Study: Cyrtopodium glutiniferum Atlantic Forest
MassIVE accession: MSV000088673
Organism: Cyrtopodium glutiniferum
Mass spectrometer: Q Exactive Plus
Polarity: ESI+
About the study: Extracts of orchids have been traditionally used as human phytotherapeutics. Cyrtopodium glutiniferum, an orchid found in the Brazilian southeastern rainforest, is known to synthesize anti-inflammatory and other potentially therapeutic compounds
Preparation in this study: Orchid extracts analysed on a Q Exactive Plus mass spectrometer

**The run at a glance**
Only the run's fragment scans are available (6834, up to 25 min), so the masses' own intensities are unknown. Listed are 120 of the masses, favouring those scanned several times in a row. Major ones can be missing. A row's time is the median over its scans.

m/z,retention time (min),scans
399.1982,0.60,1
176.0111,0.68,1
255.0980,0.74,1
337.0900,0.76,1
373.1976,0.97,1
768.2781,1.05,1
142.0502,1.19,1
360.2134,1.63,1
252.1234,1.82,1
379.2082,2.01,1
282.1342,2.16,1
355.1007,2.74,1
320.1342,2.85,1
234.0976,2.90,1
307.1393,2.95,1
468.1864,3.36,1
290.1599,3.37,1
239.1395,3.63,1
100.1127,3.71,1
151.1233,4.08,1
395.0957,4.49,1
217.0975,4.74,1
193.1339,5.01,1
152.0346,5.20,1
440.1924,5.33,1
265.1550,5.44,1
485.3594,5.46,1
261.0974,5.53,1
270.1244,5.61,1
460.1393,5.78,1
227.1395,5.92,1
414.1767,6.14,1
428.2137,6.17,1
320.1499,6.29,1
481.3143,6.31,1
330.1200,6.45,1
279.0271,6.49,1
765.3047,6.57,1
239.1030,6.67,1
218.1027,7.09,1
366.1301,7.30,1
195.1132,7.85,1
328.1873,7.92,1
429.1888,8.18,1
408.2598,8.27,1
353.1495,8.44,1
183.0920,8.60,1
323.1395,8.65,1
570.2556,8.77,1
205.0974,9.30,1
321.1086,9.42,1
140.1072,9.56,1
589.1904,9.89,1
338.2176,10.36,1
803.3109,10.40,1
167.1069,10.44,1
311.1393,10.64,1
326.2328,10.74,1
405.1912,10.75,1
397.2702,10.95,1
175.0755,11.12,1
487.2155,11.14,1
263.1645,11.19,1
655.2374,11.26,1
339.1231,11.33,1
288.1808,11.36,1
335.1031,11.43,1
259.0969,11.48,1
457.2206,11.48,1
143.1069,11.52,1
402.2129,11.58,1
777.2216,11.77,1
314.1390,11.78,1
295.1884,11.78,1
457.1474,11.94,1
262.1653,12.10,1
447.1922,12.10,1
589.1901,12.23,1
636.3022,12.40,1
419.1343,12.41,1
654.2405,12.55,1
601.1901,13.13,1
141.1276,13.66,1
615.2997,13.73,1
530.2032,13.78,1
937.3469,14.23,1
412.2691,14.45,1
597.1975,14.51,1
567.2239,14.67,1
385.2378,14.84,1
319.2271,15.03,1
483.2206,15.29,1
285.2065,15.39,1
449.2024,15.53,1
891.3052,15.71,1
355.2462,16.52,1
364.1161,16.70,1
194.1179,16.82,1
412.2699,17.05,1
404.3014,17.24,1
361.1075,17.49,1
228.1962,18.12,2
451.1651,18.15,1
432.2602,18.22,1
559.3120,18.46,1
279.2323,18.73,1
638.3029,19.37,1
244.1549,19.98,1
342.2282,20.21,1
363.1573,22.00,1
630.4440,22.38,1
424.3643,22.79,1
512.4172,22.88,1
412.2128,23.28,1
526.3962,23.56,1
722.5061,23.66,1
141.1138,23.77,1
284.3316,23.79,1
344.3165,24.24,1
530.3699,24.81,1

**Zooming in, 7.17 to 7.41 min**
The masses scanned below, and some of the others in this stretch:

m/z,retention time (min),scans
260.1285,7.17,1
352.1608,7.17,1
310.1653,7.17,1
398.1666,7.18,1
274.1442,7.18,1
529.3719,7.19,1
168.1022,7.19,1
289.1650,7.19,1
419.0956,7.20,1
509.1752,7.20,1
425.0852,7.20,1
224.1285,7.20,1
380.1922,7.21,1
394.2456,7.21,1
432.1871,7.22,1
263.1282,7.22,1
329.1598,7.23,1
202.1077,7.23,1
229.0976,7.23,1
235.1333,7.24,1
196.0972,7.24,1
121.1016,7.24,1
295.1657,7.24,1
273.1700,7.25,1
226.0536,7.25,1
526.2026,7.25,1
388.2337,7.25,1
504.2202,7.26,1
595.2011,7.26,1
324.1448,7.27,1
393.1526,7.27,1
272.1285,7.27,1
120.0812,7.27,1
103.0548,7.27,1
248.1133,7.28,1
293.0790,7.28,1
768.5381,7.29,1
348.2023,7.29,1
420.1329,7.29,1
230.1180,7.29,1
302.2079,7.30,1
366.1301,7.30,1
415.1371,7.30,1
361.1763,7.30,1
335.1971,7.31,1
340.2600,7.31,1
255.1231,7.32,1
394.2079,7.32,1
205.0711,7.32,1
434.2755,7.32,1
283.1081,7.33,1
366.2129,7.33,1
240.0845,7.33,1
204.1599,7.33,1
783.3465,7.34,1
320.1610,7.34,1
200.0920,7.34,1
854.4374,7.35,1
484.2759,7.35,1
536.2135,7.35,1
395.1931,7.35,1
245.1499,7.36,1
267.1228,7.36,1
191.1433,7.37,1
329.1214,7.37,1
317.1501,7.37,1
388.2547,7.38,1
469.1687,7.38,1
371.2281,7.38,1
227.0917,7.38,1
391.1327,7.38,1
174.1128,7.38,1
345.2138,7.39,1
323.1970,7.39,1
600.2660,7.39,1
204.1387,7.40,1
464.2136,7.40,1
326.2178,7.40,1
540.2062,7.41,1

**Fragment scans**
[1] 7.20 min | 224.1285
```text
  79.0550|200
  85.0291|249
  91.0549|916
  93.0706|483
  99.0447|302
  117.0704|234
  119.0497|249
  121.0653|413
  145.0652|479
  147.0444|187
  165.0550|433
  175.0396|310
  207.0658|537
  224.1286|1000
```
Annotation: Ion formula C12H18NO3+; adduct and structure open. (p = 1.00).
Assigned peaks:
224.1286: C12H18NO3+ precursor
165.0550: C9H9O3+ loss of C3H9N
147.0444: C9H7O2+
145.0652: C10H9O+
121.0653: C8H9O+ loss of C4H9NO2
119.0497: C8H7O+ loss of C4H11NO2
117.0704: C9H9+ loss of C3H9NO3
99.0447: C5H7O2+ loss of C7H11NO
93.0706: C7H9+ loss of C5H9NO3
91.0549: C7H7+ loss of C5H11NO3
85.0291: C4H5O2+ loss of C8H13NO
79.0550: C6H7+ loss of C6H11NO3

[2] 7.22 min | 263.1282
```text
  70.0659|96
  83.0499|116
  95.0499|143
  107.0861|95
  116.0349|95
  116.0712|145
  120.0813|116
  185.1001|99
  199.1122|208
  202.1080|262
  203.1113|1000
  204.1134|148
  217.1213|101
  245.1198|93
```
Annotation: Precursor loses CH2O2 + H2O to 199.1122. Low-mass fragments fit 120.0813 C8H10N+, 116.0712 C5H10NO2+, 107.0861 C8H11+, 95.0499 C6H7O+, 83.0499 C5H7O+, 70.0659 C4H8N+.

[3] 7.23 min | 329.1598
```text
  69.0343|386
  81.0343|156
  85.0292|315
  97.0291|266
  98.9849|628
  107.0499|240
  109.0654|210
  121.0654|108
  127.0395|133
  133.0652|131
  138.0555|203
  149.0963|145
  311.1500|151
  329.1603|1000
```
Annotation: Ion C16H25O7+, likely [M+H]+ of C16H24O7; structure open. (p = 0.77).
Assigned peaks:
329.1603: C16H25O7+ precursor
311.1500: C16H23O6+ loss of H2O
149.0963: C10H13O+ loss of C6H12O6
133.0652: C9H9O+ loss of C7H16O6
127.0395: C6H7O3+
121.0654: C8H9O+
109.0654: C7H9O+
107.0499: C7H7O+
97.0291: C5H5O2+
85.0292: C4H5O2+
81.0343: C5H5O+
69.0343: C4H5O+

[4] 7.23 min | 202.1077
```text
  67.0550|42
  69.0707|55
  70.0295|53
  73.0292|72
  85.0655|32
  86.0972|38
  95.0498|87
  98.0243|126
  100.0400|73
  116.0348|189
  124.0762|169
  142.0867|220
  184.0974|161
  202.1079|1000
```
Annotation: Ion formula C9H16NO4+; adduct and structure open. May be an in-source fragment. (p = 1.00).
Assigned peaks:
202.1079: C9H16NO4+ precursor
184.0974: C9H14NO3+ loss of H2O
142.0867: C7H12NO2+ loss of C2H4O2
124.0762: C7H10NO+ loss of C2H6O3
116.0348: C4H6NO3+ loss of C5H10O
100.0400: C4H6NO2+ loss of C5H10O2
98.0243: C4H4NO2+ loss of C5H12O2
95.0498: C6H7O+ loss of C3H9NO3
86.0972: C5H12N+ loss of C4H4O4
85.0655: C5H9O+ loss of C4H7NO3
73.0292: C3H5O2+ loss of C6H11NO2
70.0295: C3H4NO+ loss of C6H12O3
69.0707: C5H9+ loss of C4H7NO4
67.0550: C5H7+ loss of C4H9NO4

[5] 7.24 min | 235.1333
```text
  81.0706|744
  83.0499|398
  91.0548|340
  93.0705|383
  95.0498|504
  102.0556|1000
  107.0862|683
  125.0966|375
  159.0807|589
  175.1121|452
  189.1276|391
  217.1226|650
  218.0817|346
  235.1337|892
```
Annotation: Ion formula C14H19O3+; adduct and structure open. (p = 1.00).
Assigned peaks:
235.1337: C14H19O3+ precursor
217.1226: C14H17O2+ loss of H2O
189.1276: C13H17O+ loss of CH2O2
175.1121: C12H15O+ loss of C2H4O2
159.0807: C11H11O+ loss of C3H8O2
125.0966: C8H13O+ loss of C6H6O2
107.0862: C8H11+ loss of C6H8O3
95.0498: C6H7O+ loss of C8H12O2
93.0705: C7H9+ loss of C7H10O3
91.0548: C7H7+ loss of C7H12O3
83.0499: C5H7O+ loss of C9H12O2
81.0706: C6H9+ loss of C8H10O3

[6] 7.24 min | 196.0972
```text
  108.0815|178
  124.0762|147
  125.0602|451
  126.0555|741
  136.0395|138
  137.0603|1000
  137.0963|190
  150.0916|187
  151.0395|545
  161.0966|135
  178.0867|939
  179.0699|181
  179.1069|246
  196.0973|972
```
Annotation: Ion C10H14NO3+, likely [M+H]+ of C10H13NO3; structure open. (p = 0.78).
Assigned peaks:
196.0973: C10H14NO3+ precursor
178.0867: C10H12NO2+ loss of H2O
151.0395: C8H7O3+ loss of C2H7N
150.0916: C9H12NO+ loss of CH2O2
137.0963: C9H13O+ loss of CHNO2
137.0603: C8H9O2+ loss of C2H5NO
136.0395: C7H6NO2+ loss of C3H8O
126.0555: C6H8NO2+ loss of C4H6O
125.0602: C7H9O2+ loss of C3H5NO
124.0762: C7H10NO+ loss of C3H4O2
108.0815: C7H10N+ loss of C3H4O3

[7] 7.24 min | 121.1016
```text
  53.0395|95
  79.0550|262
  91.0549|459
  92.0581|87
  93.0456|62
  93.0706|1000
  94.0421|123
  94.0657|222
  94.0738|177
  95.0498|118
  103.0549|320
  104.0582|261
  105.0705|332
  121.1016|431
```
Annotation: Ion formula C9H13+; adduct and structure open. (p = 0.96).
Assigned peaks:
121.1016: C9H13+ precursor
105.0705: C8H9+ loss of CH4
93.0706: C7H9+ loss of C2H4
91.0549: C7H7+ loss of C2H6
79.0550: C6H7+ loss of C3H6
53.0395: C4H5+ loss of C5H8

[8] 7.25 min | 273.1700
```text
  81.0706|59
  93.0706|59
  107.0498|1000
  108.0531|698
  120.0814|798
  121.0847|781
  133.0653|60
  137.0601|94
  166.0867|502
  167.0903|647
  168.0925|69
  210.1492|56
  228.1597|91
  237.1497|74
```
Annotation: Low-mass fragments fit 120.0814 C8H10N+, 93.0706 C7H9+, 81.0706 C6H9+. Often a marker: 120.0814 (phenylalanine immonium); isomers are possible.

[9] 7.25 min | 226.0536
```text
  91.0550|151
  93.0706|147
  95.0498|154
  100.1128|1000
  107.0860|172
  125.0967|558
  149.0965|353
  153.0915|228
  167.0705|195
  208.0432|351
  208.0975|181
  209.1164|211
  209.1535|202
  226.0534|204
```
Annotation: Precursor loses H2O to 208.0432. Low-mass fragments fit 107.0860 C8H11+, 95.0498 C6H7O+, 93.0706 C7H9+, 91.0550 C7H7+. Often a marker: 91.0550 (benzyl or tropylium); isomers are possible.

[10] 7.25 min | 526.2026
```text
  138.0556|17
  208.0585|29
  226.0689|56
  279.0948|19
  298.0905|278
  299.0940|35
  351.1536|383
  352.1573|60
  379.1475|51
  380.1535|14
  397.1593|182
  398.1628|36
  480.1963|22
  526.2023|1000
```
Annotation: Ion formula probably C21H33N3NaO11+. (p = 0.53).
Assigned peaks:
526.2023: C21H33N3NaO11+ precursor
480.1963: C20H31N3NaO9+ loss of CH2O2
397.1593: C16H26N2NaO8+ loss of C5H7NO3
351.1536: C15H24N2NaO6+ loss of C6H9NO5
138.0556: C7H8NO2+

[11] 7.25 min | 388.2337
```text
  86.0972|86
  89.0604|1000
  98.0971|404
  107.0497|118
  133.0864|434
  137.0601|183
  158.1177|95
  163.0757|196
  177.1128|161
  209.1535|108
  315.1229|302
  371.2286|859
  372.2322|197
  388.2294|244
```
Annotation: Low-mass fragments fit 133.0864 C6H13O3+, 107.0497 C7H7O+, 98.0971 C6H12N+, 89.0604 C4H9O2+, 86.0972 C5H12N+. Often a marker: 133.0864 (polyethylene glycol unit), 89.0604 (polyethylene glycol unit); isomers are possible.

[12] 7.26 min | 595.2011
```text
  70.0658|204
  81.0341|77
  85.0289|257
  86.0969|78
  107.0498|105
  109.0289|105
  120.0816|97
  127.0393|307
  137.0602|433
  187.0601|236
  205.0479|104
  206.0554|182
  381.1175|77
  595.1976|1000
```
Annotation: Low-mass fragments fit 127.0393 C6H7O3+, 120.0816 C8H10N+, 109.0289 C6H5O2+, 107.0498 C7H7O+, 86.0969 C5H12N+, 85.0289 C4H5O2+, 81.0341 C5H5O+, 70.0658 C4H8N+. Often a marker: 120.0816 (phenylalanine immonium), 86.0969 (leucine or isoleucine immonium), 70.0658 (proline immonium); isomers are possible.

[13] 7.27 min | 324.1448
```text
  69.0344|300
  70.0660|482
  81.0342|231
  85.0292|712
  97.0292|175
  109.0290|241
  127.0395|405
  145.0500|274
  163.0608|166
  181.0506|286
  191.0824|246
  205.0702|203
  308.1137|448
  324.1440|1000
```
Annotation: Low-mass fragments fit 163.0608 C6H11O5+, 145.0500 C6H9O4+, 127.0395 C6H7O3+, 109.0290 C6H5O2+, 97.0292 C5H5O2+, 85.0292 C4H5O2+, 81.0342 C5H5O+. Often a marker: 163.0608 (hexose oxonium); isomers are possible.

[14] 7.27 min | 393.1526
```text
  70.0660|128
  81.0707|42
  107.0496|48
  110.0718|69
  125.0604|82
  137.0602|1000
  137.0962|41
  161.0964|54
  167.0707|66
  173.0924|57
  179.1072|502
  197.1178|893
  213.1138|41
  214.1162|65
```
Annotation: Low-mass fragments fit 173.0924 C7H13N2O3+, 161.0964 C11H13O+, 125.0604 C7H9O2+, 110.0718 C5H8N3+. Ranked ion formulas (unconfirmed): C16H21N6O6+, score 0.28.

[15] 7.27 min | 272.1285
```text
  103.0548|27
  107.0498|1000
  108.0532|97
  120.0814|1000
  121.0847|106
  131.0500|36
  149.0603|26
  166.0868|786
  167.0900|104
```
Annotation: Level 2: C16H17NO3 | [M+H]+ | O=C(O)C(Cc1ccccc1)NCc1ccccc1O.
Assigned peaks:
166.0868: C9H12NO2+ loss of C7H6O
149.0603: C9H9O2+ loss of C7H9NO
131.0500: C9H7O+ loss of C7H11NO2
120.0814: C8H10N+ phenylalanine immonium
107.0498: C7H7O+ loss of C9H11NO2
103.0548: C8H7+ loss of C8H11NO3

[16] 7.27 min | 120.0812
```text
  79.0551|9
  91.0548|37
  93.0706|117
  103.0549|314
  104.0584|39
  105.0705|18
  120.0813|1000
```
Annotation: Ion formula C8H10N+; adduct and structure open. (p = 1.00).
Assigned peaks:
120.0813: C8H10N+ precursor
103.0549: C8H7+ loss of NH3
93.0706: C7H9+ loss of HCN
91.0548: C7H7+ loss of CH3N

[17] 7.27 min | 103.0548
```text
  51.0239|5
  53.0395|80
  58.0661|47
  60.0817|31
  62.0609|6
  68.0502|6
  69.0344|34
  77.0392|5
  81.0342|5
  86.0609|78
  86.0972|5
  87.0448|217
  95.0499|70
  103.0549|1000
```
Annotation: Ion formula C8H7+; adduct and structure open. May be an in-source fragment.

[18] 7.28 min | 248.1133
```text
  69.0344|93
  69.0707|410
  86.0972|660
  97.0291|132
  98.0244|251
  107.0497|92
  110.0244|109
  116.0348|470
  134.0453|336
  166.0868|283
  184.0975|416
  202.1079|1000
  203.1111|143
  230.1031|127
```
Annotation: Ion C10H18NO6+, likely [M+H]+ of C10H17NO6; structure open. (p = 0.97).
Structure candidates for C10H17NO6 [M+H]+, most likely first:
CCC(C)C(NC(=O)C(O)CC(=O)O)C(=O)O (in silico) (0.16)
CCC(C)C(NC(=O)CC(O)C(=O)O)C(=O)O (0.05)
not listed (0.79)
Assigned peaks:
230.1031: C10H16NO5+ loss of H2O
202.1079: C9H16NO4+ loss of CH2O2
184.0975: C9H14NO3+ loss of CH2O2 + H2O
166.0868: C9H12NO2+
134.0453: C4H8NO4+ loss of C6H10O2
116.0348: C4H6NO3+ loss of C6H12O3
110.0244: C5H4NO2+
107.0497: C7H7O+
98.0244: C4H4NO2+ loss of C6H14O4
97.0291: C5H5O2+ loss of C5H13NO4
86.0972: C5H12N+ loss of C5H6O6
69.0707: C5H9+ loss of C5H9NO6
69.0344: C4H5O+ loss of C6H13NO5

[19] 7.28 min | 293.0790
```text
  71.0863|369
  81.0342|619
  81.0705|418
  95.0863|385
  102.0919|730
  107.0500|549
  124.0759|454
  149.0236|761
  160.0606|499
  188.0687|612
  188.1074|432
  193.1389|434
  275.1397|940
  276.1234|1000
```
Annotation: Low-mass fragments fit 149.0236 C8H5O3+, 124.0759 C7H10NO+, 107.0500 C7H7O+, 102.0919 C5H12NO+, 95.0863 C7H11+, 81.0705 C6H9+, 81.0342 C5H5O+, 71.0863 C5H11+. Often a marker: 149.0236 (phthalate); isomers are possible.

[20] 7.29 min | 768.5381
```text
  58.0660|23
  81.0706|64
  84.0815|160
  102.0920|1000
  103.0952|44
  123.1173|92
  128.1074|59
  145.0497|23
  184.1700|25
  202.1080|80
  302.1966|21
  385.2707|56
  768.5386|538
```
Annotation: Low-mass fragments fit 128.1074 C7H14NO+, 123.1173 C9H15+, 102.0920 C5H12NO+, 84.0815 C5H10N+, 81.0706 C6H9+. Often a marker: 84.0815 (lysine or pipecolate immonium); isomers are possible.

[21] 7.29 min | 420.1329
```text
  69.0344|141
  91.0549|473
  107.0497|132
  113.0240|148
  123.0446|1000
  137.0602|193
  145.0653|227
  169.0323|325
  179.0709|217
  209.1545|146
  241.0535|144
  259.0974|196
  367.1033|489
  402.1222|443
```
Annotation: Low-mass fragments fit 123.0446 C7H7O2+, 113.0240 C5H5O3+, 107.0497 C7H7O+, 91.0549 C7H7+. Often a marker: 91.0549 (benzyl or tropylium); isomers are possible. Ranked ion formulas (unconfirmed): C17H26NO9S+, score 0.48.

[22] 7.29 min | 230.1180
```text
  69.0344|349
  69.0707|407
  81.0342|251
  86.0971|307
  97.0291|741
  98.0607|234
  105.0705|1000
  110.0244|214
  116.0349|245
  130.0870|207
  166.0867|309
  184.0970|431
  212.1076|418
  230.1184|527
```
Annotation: Ion formula C14H16NO2+; adduct and structure open. (p = 0.94).
Assigned peaks:
230.1184: C14H16NO2+ precursor
212.1076: C14H14NO+ loss of H2O
166.0867: C9H12NO2+ loss of C5H4
130.0870: C6H12NO2+ loss of C8H4
110.0244: C5H4NO2+ loss of C9H12
105.0705: C8H9+ loss of C6H7NO2
98.0607: C5H8NO+ loss of C9H8O
97.0291: C5H5O2+ loss of C9H11N
81.0342: C5H5O+ loss of C9H11NO
69.0707: C5H9+ loss of C9H7NO2
69.0344: C4H5O+ loss of C10H11NO

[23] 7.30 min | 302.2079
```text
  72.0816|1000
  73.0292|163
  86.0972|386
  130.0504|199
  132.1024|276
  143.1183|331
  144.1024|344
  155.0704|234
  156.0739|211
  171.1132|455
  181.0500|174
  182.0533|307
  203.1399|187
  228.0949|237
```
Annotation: Ion formula probably C14H28N3O4+. (p = 0.54).
Structure candidates for C14H27N3O4 [M+H]+, most likely first:
Val-Ala-Leu, CC(C)CC(NC(=O)C(C)NC(=O)C(N)C(C)C)C(=O)O (0.14)
Ala-Val-Leu, CC(C)CC(NC(=O)C(NC(=O)C(C)N)C(C)C)C(=O)O (0.10)
Val-Ala-Ile, CCC(C)C(NC(=O)C(C)NC(=O)C(N)C(C)C)C(=O)O (0.04)
Gly-Ile-Ile, CCC(C)C(NC(=O)C(NC(=O)CN)C(C)CC)C(=O)O (0.03)
not listed (0.69)
Assigned peaks:
203.1399: C9H19N2O3+ loss of C5H9NO
171.1132: C8H15N2O2+ loss of C6H13NO2
155.0704: C8H11O3+ loss of C6H17N3O
144.1024: C7H14NO2+ loss of C7H14N2O2
143.1183: C7H15N2O+ loss of C7H13NO3
132.1024: C6H14NO2+ loss of C8H14N2O2
130.0504: C5H8NO3+ loss of C9H20N2O
86.0972: C5H12N+
73.0292: C3H5O2+
72.0816: C4H10N+

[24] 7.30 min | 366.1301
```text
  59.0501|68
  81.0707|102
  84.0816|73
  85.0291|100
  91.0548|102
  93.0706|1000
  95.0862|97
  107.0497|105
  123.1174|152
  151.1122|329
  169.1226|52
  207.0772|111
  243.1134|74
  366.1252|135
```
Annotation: Ranked ion formulas (unconfirmed): C16H20N3O7+, score 0.75. Top candidate: [M+H]+ of C16H19N3O7. Assuming C16H20N3O7+: fragments: 243.1134 C14H15N2O2+, 207.0772 C10H11N2O3+, 169.1226 C10H17O2+, 151.1122 C10H15O+, 123.1174 C9H15+, 107.0497 C7H7O+, 95.0862 C7H11+, 93.0706 C7H9+, 91.0548 C7H7+, 85.0291 C4H5O2+, 84.0816 C5H10N+, 81.0707 C6H9+, 59.0501 C3H7O+.

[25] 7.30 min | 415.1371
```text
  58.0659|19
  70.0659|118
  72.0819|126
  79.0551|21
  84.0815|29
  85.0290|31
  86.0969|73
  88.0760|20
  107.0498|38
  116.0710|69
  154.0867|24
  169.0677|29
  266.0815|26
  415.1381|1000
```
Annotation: Low-mass fragments fit 154.0867 C8H12NO2+, 116.0710 C5H10NO2+, 107.0498 C7H7O+, 88.0760 C4H10NO+, 86.0969 C5H12N+, 85.0290 C4H5O2+, 84.0815 C5H10N+, 79.0551 C6H7+, 70.0659 C4H8N+, 58.0659 C3H8N+. Often a marker: 86.0969 (leucine or isoleucine immonium), 84.0815 (lysine or pipecolate immonium), 70.0659 (proline immonium); isomers are possible.

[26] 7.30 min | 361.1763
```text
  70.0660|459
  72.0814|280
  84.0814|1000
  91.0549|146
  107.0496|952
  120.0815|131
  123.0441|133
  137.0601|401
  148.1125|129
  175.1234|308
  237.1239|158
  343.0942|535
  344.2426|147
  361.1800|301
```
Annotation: Ion formula probably C19H25N2O5+. This ion alone may not settle the call. (p = 0.88).
Assigned peaks:
361.1800: C19H25N2O5+ precursor
237.1239: C12H17N2O3+ loss of C7H8O2
175.1234: C11H15N2+ loss of C8H10O5
148.1125: C10H14N+
137.0601: C8H9O2+
123.0441: C7H7O2+
120.0815: C8H10N+
107.0496: C7H7O+
91.0549: C7H7+
84.0814: C5H10N+
72.0814: C4H10N+
70.0660: C4H8N+

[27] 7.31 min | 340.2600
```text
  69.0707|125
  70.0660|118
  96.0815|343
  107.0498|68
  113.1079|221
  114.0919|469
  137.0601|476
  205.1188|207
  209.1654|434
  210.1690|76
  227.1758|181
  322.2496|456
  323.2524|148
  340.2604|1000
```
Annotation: Tentatively O=C1CCCCCNC(=O)CCCCCNC(=O)CCCCCN1 or a related isomer (C18H33N3O3, [M+H]+). (p = 0.50).
Structure candidates for C18H33N3O3 [M+H]+, most likely first:
O=C1CCCCCNC(=O)CCCCCNC(=O)CCCCCN1 (0.42)
not listed (0.58)
Assigned peaks:
340.2604: C18H34N3O3+ precursor
322.2496: C18H32N3O2+ loss of H2O
227.1758: C12H23N2O2+ loss of C6H11NO
209.1654: C12H21N2O+ loss of C6H13NO2
137.0601: C8H9O2+
114.0919: C6H12NO+
113.1079: C6H13N2+
107.0498: C7H7O+
96.0815: C6H10N+
70.0660: C4H8N+
69.0707: C5H9+

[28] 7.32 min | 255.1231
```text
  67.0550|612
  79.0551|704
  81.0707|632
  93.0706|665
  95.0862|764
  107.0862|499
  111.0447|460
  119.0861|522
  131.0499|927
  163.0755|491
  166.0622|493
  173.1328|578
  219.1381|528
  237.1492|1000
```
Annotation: Ion C13H19O5+, likely [M+H]+ of C13H18O5; structure open. (p = 0.92).
Assigned peaks:
163.0755: C10H11O2+ loss of C3H8O3
131.0499: C9H7O+
119.0861: C9H11+ loss of C4H8O5
111.0447: C6H7O2+ loss of C7H12O3
107.0862: C8H11+ loss of C5H8O5
95.0862: C7H11+ loss of C6H8O5
93.0706: C7H9+ loss of C6H10O5
81.0707: C6H9+ loss of C7H10O5
79.0551: C6H7+ loss of C7H12O5
67.0550: C5H7+ loss of C8H12O5

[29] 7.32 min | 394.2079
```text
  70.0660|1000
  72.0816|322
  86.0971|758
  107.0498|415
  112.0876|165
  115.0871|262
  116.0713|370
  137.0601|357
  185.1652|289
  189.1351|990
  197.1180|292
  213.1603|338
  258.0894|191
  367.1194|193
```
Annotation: Ion formula probably C17H32NO9+. This scan alone may not settle the call. (p = 0.80).
Assigned peaks:
197.1180: C11H17O3+ loss of C6H15NO6
137.0601: C8H9O2+
107.0498: C7H7O+

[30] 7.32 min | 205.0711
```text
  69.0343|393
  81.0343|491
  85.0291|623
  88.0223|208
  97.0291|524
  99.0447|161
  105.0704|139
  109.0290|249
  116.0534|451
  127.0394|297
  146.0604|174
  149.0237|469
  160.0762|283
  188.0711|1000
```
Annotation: Ion formula C8H13O6+; adduct and structure open.

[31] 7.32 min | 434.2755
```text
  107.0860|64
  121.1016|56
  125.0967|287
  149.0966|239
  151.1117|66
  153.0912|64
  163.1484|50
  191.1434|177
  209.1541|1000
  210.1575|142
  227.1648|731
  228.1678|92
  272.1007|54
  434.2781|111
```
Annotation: Ion C21H40NO8+, likely [M+NH4]+ of C21H36O8; structure open. (p = 0.80).
Assigned peaks:
434.2781: C21H40NO8+ precursor
227.1648: C13H23O3+
209.1541: C13H21O2+
191.1434: C13H19O+
163.1484: C12H19+
153.0912: C9H13O2+
151.1117: C10H15O+
149.0966: C10H13O+
125.0967: C8H13O+
121.1016: C9H13+
107.0860: C8H11+

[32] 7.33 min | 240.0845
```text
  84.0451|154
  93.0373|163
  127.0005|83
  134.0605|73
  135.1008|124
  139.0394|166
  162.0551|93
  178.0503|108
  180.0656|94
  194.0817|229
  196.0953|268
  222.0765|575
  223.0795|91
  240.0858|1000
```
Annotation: Ion formula C9H15NNaO5+; adduct and structure open. This ion alone may not settle the call.

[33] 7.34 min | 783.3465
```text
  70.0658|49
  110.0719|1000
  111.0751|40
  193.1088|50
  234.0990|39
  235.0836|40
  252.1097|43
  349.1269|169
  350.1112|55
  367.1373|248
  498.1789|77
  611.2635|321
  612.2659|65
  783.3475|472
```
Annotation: Ion formula probably C32H51N10O11S+. (p = 0.79).
Assigned peaks:
783.3475: C32H51N10O11S+ precursor
611.2635: C25H39N8O8S+ loss of C7H12N2O3
110.0719: C5H8N3+
70.0658: C4H8N+

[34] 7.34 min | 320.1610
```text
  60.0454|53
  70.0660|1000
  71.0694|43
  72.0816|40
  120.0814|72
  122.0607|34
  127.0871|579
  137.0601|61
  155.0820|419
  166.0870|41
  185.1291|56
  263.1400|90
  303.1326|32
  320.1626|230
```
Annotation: [M+H]+ of C16H21N3O4; probably Gly-Pro-Phe, NCC(=O)N1CCCC1C(=O)NC(Cc1ccccc1)C(=O)O or a near isomer. (p = 0.77).
Assigned peaks:
320.1626: C16H22N3O4+ precursor
263.1400: C14H19N2O3+ loss of C2H3NO
185.1291: C9H17N2O2+ loss of C7H5NO2
166.0870: C9H12NO2+ loss of C7H10N2O2
155.0820: C7H11N2O2+ loss of C9H11NO2
137.0601: C8H9O2+ loss of C8H13N3O2
127.0871: C6H11N2O+ loss of C10H11NO3
120.0814: C8H10N+
72.0816: C4H10N+
70.0660: C4H8N+
60.0454: C2H6NO+

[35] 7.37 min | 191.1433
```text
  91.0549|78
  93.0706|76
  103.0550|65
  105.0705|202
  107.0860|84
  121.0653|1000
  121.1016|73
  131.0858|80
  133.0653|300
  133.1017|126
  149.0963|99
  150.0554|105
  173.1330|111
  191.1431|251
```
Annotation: Ion formula C13H19O+; adduct and structure open. (p = 1.00).
Assigned peaks:
191.1431: C13H19O+ precursor
173.1330: C13H17+ loss of H2O
149.0963: C10H13O+ loss of C3H6
133.1017: C10H13+ loss of C3H6O
133.0653: C9H9O+ loss of C4H10
131.0858: C10H11+ loss of C3H8O
121.1016: C9H13+ loss of C4H6O
121.0653: C8H9O+ loss of C5H10
107.0860: C8H11+ loss of C5H8O
105.0705: C8H9+ loss of C5H10O
103.0550: C8H7+ loss of C5H12O
93.0706: C7H9+ loss of C6H10O
91.0549: C7H7+ loss of C6H12O

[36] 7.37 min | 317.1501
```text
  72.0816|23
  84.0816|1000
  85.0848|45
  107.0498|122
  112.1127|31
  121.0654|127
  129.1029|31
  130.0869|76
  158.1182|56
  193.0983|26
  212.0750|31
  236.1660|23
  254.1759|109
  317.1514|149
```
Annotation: Ion C17H21N2O4+, likely [M+H]+ of C17H20N2O4; structure open. (p = 0.82).
Assigned peaks:
317.1514: C17H21N2O4+ precursor
158.1182: C8H16NO2+ loss of C9H5NO2
130.0869: C6H12NO2+ loss of C11H9NO2
121.0654: C8H9O+ loss of C9H12N2O3
107.0498: C7H7O+
84.0816: C5H10N+

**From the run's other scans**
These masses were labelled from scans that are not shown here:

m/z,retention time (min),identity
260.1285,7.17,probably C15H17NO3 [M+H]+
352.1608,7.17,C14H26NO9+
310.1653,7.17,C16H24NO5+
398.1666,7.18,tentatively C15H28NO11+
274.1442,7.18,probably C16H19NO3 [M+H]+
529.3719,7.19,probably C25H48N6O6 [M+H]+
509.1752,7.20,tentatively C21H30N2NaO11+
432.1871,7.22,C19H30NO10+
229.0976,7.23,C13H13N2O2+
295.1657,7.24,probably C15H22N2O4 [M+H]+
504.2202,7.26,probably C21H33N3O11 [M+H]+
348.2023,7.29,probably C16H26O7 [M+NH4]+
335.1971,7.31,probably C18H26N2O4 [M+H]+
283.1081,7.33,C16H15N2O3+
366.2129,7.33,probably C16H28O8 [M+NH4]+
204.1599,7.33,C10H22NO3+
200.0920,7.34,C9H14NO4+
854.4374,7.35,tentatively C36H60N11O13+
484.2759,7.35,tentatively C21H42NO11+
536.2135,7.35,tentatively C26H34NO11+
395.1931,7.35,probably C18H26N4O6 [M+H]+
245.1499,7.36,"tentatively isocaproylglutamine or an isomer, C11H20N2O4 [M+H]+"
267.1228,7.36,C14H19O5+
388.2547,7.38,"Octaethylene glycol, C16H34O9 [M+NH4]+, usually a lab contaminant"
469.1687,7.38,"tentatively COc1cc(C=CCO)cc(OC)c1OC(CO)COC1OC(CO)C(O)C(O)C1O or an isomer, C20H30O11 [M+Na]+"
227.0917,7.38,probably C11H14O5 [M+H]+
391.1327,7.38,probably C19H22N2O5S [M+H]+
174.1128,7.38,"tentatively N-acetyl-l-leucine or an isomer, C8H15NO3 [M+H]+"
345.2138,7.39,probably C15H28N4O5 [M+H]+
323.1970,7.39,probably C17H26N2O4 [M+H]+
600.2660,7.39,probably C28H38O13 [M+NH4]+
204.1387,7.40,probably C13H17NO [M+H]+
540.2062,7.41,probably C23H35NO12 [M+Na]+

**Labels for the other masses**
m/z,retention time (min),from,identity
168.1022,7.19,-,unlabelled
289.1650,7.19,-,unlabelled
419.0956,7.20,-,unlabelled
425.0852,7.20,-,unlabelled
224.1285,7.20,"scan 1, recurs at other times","C12H18NO3+ (perhaps background, or a peak's tail)"
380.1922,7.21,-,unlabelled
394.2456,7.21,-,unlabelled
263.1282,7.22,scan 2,unlabelled
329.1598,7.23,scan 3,probably C16H24O7 [M+H]+
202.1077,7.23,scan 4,C9H16NO4+
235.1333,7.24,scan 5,C14H19O3+
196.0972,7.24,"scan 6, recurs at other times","probably C10H13NO3 [M+H]+ (perhaps background, or a peak's tail)"
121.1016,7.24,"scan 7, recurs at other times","C9H13+ (perhaps background, or a peak's tail)"
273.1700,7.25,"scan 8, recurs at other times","unlabelled (perhaps background, or a peak's tail)"
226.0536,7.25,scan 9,unlabelled
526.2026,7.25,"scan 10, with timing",probably [M+Na]+ of the molecule that gives 504.2202 (C21H33N3O11)
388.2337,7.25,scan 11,unlabelled
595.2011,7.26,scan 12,unlabelled
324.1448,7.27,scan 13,unlabelled
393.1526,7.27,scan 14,unlabelled
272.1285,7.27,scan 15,"putatively O=C(O)C(Cc1ccccc1)NCc1ccccc1O, C16H17NO3 [M+H]+"
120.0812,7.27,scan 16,C8H10N+
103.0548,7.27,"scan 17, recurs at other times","probably C8H7+ (perhaps background, or a peak's tail)"
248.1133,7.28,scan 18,probably C10H17NO6 [M+H]+
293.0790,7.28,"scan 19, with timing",probably [M+K]+ of the molecule that gives 255.1231 (C13H18O5)
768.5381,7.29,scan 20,unlabelled
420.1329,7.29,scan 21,unlabelled
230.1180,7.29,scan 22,C14H16NO2+
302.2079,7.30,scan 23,tentatively C14H28N3O4+
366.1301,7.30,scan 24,unlabelled
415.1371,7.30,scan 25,unlabelled
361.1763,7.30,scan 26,tentatively C19H25N2O5+
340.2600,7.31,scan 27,"tentatively O=C1CCCCCNC(=O)CCCCCNC(=O)CCCCCN1 or an isomer, C18H33N3O3 [M+H]+, usually a lab contaminant"
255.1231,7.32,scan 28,probably C13H18O5 [M+H]+
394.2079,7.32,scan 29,tentatively C17H32NO9+
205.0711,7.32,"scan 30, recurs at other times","probably C8H13O6+ (perhaps background, or a peak's tail)"
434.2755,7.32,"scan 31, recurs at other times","probably C21H36O8 [M+NH4]+ (perhaps background, or a peak's tail)"
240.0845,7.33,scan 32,probably C9H15NNaO5+
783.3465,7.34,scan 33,tentatively C32H51N10O11S+
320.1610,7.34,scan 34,"likely Gly-Pro-Phe or an isomer, C16H21N3O4 [M+H]+"
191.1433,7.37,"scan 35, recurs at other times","C13H19O+ (perhaps background, or a peak's tail)"
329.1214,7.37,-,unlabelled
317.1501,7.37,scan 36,probably C17H20N2O4 [M+H]+
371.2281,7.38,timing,"probably [M+H]+ of the molecule that gives 388.2547 (Octaethylene glycol), usually a lab contaminant"
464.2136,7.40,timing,probably [M+NH4]+ of the molecule that gives 469.1687 (C20H30O11)
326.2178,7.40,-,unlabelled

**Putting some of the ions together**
- At 7.26 min, 2 masses probably come from one molecule, C21H33N3O11: 504.2202 [M+H]+ and 526.2026 [M+Na]+.
- At 7.32 min, 2 masses probably come from one molecule, C13H18O5: 255.1231 [M+H]+ and 293.0790 [M+K]+.
- At 7.38 min, 2 masses probably come from one molecule, Octaethylene glycol (C16H34O9), usually a lab contaminant: 388.2547 [M+NH4]+ and 371.2281 [M+H]+.
- At 7.38 min, 2 masses probably come from one molecule, tentatively COc1cc(C=CCO)cc(OC)c1OC(CO)COC1OC(CO)C(O)C(O)C1O or an isomer (C20H30O11): 469.1687 [M+Na]+ and 464.2136 [M+NH4]+.